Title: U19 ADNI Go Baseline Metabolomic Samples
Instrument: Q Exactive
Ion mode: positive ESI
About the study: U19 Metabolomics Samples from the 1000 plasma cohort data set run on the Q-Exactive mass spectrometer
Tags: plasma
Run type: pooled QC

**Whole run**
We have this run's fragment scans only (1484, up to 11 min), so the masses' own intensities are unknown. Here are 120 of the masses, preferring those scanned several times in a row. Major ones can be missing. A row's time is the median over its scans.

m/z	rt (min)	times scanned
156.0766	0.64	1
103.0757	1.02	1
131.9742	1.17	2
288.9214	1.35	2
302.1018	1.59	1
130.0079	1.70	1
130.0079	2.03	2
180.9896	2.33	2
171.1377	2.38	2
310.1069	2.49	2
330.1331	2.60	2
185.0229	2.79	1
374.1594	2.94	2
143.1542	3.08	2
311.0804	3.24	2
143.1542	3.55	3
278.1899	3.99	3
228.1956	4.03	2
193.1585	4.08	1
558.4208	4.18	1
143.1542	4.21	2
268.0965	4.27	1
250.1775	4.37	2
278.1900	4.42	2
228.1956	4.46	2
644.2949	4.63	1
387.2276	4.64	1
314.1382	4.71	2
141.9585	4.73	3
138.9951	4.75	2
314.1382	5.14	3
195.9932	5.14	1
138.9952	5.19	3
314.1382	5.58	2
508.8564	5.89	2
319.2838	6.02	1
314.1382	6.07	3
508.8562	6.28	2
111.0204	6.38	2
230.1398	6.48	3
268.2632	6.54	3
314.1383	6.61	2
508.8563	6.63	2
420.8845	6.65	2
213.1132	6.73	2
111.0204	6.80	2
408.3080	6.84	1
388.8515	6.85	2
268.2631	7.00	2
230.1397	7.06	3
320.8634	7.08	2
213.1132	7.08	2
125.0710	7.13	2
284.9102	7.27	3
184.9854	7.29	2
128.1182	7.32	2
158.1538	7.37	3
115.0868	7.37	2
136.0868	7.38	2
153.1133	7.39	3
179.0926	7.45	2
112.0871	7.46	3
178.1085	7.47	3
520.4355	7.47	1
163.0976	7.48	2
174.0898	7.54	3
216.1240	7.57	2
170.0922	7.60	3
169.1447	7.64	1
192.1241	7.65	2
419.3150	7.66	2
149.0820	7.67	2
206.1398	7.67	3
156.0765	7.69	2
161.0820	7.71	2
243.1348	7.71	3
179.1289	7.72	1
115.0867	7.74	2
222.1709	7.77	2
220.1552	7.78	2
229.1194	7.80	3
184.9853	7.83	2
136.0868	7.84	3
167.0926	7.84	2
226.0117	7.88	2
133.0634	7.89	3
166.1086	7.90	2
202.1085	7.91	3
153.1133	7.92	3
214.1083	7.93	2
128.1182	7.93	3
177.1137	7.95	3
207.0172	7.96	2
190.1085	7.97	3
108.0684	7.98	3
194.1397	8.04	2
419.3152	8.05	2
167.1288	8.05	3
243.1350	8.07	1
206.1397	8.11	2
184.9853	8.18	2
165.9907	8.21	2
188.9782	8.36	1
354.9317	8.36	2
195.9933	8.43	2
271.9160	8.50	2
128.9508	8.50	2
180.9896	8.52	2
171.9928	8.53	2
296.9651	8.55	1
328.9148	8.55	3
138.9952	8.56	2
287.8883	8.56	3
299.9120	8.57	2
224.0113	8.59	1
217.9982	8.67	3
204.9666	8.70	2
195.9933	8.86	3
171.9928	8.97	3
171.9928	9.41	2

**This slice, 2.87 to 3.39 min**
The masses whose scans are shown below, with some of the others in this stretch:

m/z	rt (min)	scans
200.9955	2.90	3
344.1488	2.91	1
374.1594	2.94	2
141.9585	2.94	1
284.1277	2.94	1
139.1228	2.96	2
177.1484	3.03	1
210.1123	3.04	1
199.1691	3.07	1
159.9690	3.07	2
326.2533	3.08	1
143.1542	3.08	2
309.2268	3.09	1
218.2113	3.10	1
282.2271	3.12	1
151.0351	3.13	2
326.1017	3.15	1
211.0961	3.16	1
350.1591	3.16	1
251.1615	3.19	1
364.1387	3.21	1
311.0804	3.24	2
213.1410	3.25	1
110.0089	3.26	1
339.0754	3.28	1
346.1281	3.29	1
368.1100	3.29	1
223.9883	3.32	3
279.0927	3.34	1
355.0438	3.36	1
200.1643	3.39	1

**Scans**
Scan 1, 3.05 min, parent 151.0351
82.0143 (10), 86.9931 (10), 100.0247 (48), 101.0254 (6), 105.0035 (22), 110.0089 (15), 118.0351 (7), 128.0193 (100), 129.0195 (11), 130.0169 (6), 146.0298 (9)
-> Likely magnesium adduct ion: MgC5H7N2O2+.

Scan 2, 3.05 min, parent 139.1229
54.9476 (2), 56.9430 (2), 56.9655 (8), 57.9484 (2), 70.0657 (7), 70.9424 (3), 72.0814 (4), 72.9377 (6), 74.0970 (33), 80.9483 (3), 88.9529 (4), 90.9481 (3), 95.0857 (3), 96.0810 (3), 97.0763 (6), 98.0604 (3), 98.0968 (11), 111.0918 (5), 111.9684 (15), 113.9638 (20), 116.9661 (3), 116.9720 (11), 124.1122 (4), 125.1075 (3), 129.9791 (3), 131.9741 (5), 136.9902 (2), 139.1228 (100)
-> Ion formula probably C8H15N2+. This spectrum alone may not be enough to confirm it.

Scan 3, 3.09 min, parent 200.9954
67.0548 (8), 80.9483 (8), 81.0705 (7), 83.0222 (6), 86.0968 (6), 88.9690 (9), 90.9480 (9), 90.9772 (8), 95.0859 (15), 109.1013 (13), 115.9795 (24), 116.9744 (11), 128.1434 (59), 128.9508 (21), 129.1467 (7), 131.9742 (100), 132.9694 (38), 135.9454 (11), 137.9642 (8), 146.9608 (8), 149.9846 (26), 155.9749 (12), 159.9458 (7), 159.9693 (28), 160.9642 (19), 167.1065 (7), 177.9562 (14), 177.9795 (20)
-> Likely inorganic or metal-containing ion.

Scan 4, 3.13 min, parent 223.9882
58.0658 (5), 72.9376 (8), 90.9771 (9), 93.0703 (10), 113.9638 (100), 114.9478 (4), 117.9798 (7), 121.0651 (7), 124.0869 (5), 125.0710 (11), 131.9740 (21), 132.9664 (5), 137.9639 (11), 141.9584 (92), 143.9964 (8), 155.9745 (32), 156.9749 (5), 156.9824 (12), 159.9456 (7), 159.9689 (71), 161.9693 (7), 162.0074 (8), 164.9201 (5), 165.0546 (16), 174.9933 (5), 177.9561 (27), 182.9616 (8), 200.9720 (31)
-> Likely inorganic or metal-containing ion.

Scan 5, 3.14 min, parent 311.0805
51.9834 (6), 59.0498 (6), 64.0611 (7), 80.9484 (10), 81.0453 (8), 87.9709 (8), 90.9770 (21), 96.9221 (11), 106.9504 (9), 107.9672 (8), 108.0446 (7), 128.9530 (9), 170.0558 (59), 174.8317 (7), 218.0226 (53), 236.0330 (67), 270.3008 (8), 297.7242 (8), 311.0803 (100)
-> The ion is C12H15N4O4S+. This scan alone may not settle the call.

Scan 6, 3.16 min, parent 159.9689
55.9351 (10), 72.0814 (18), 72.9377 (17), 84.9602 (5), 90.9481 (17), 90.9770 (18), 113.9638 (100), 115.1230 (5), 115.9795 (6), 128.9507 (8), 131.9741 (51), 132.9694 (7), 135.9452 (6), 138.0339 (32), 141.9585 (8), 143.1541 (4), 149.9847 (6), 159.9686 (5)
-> Likely inorganic or metal-containing ion.

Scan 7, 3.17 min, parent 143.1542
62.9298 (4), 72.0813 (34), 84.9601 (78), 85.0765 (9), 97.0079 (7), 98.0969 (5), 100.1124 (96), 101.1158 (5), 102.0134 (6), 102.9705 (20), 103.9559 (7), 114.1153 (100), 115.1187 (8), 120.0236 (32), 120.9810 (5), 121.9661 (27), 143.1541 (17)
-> Ion C8H19N2+, likely [M+H]+ of C8H18N2; structure open.
Assigned peaks: 72.0813 C4H10N+ (loss of C4H9N); 85.0765 C4H9N2+ (loss of C4H10); 98.0969 C6H12N+ (loss of C2H7N); 100.1124 C6H14N+ (loss of C2H5N); 143.1541 C8H19N2+ precursor

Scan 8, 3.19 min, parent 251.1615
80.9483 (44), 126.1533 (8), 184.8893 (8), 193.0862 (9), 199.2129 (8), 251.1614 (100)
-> Ion formula probably C13H24NaO3+. This ion alone may not settle the call.

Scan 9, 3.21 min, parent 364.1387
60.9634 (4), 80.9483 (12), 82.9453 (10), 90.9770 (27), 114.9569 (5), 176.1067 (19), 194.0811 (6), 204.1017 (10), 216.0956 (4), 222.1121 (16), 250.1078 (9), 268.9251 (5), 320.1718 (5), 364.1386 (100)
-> The ion is C18H22NO7+. This ion alone may not settle the call.

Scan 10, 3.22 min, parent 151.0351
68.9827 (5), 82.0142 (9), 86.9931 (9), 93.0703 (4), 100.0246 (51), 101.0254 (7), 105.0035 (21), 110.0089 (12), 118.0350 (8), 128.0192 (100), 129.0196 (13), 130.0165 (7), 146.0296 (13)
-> Likely magnesium adduct ion: MgC5H7N2O2+.

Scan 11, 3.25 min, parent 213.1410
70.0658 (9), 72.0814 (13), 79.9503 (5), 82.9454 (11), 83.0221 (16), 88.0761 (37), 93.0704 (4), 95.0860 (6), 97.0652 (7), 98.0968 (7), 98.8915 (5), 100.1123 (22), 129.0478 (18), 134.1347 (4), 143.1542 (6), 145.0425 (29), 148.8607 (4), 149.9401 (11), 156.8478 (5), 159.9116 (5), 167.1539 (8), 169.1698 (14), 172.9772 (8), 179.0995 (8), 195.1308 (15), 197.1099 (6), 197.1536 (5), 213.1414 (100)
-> Neutral losses: H2O to 195.1308. Small ions: 167.1539 C10H19N2+, 100.1123 C6H14N+, 98.0968 C6H12N+, 95.0860 C7H11+, 93.0704 C7H9+, 72.0814 C4H10N+, 70.0658 C4H8N+. Commonly read as 70.0658 (proline immonium), though other structures fit. Formula: undetermined. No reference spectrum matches.

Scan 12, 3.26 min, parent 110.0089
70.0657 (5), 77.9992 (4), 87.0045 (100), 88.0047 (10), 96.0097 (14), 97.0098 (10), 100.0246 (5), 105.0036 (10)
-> Likely magnesium adduct ion: MgC3H4NO2+.

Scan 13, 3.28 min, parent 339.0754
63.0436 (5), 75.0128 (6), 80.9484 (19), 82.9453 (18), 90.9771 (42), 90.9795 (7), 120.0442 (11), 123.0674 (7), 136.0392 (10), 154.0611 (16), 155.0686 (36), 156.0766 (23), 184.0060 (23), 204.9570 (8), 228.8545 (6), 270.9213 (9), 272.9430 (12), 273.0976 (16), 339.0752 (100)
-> Ion C13H15N4O5S+, likely [M+H]+ of C13H14N4O5S; structure open.
Assigned peaks: 63.0436 C2H7O2+; 120.0442 C7H6NO+; 123.0674 C5H7N4+; 136.0392 C7H6NO2+; 154.0611 C6H8N3O2+; 155.0686 C6H9N3O2+•; 156.0766 C6H10N3O2+; 184.0060 C7H6NO3S+; 273.0976 C13H13N4O3+ (loss of H2O2S); 339.0752 C13H15N4O5S+ precursor
Candidates for C13H14N4O5S [M+H]+, with the chance of each: 0.48 COc1cc(NS(=O)(=O)c2ccc(NC=O)cc2)nc(OC)n1; 0.07 COc1cc(OC)nc(NS(=O)(=O)c2ccc(NC=O)cc2)n1 (in silico); 0.45 not listed

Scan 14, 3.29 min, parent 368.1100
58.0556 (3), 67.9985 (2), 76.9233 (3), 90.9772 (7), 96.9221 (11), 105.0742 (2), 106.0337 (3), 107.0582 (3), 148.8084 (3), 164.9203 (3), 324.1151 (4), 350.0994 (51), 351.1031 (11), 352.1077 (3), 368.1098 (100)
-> Ion C18H19NNaO6+, likely [M+Na]+ of C18H19NO6; structure open.
Assigned peaks: 350.0994 C18H17NNaO5+ (loss of H2O); 368.1098 C18H19NNaO6+ precursor

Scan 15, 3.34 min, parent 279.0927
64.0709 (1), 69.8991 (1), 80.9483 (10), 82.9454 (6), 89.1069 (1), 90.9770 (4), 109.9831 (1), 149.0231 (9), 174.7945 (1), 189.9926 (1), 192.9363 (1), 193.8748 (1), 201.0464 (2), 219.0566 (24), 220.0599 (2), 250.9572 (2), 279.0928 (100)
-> The ion is C18H16OP+. This scan alone may not settle the call.

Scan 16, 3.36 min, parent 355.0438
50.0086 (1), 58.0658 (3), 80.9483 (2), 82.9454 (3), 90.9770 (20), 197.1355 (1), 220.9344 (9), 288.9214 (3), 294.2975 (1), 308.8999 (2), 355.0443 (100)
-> Likely inorganic or metal-containing ion.

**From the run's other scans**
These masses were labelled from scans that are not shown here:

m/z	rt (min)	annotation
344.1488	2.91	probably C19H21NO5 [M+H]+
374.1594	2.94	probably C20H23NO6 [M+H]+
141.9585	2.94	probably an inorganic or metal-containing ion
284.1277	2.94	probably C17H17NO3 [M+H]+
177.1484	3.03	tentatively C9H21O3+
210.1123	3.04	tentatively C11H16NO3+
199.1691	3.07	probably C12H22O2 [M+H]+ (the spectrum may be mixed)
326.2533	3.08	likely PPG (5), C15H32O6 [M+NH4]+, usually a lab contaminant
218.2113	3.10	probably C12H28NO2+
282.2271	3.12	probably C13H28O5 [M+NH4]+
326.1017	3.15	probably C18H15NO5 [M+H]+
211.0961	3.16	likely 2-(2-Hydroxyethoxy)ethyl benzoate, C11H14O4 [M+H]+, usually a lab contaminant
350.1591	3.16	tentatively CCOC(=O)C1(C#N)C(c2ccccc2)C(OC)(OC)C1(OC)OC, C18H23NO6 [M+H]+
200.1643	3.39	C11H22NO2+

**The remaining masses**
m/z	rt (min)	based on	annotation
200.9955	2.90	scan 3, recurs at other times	probably an inorganic or metal-containing ion (perhaps background, or a peak's tail)
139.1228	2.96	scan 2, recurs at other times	tentatively C8H15N2+ (perhaps background, or a peak's tail)
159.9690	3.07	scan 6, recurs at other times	probably an inorganic or metal-containing ion (perhaps background, or a peak's tail)
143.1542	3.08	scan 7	probably C8H18N2 [M+H]+
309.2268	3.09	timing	probably [M+H]+ of the molecule that gives 326.2533 (likely PPG (5)), usually a lab contaminant
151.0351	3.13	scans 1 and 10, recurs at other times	probably a magnesium adduct ion (perhaps background, or a peak's tail)
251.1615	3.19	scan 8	tentatively C13H24NaO3+
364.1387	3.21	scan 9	probably C18H22NO7+
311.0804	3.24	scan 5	probably C12H15N4O4S+
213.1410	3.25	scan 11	unassigned
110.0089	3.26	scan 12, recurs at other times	probably a magnesium adduct ion (perhaps background, or a peak's tail)
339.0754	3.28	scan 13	probably C13H14N4O5S [M+H]+
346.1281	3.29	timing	probably [M+H]+ of the molecule that gives 368.1100 (C18H19NO6)
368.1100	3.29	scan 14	probably C18H19NO6 [M+Na]+
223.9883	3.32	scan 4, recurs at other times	probably an inorganic or metal-containing ion (perhaps background, or a peak's tail)
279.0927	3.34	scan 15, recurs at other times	probably C18H16OP+ (perhaps background, or a peak's tail)
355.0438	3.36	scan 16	probably an inorganic or metal-containing ion

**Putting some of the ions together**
- At 3.08 min, 2 masses probably come from one molecule, likely PPG (5) (C15H32O6), usually a lab contaminant: 326.2533 [M+NH4]+ and 309.2268 [M+H]+.
- At 3.29 min, 2 masses probably come from one molecule, C18H19NO6: 368.1100 [M+Na]+ and 346.1281 [M+H]+.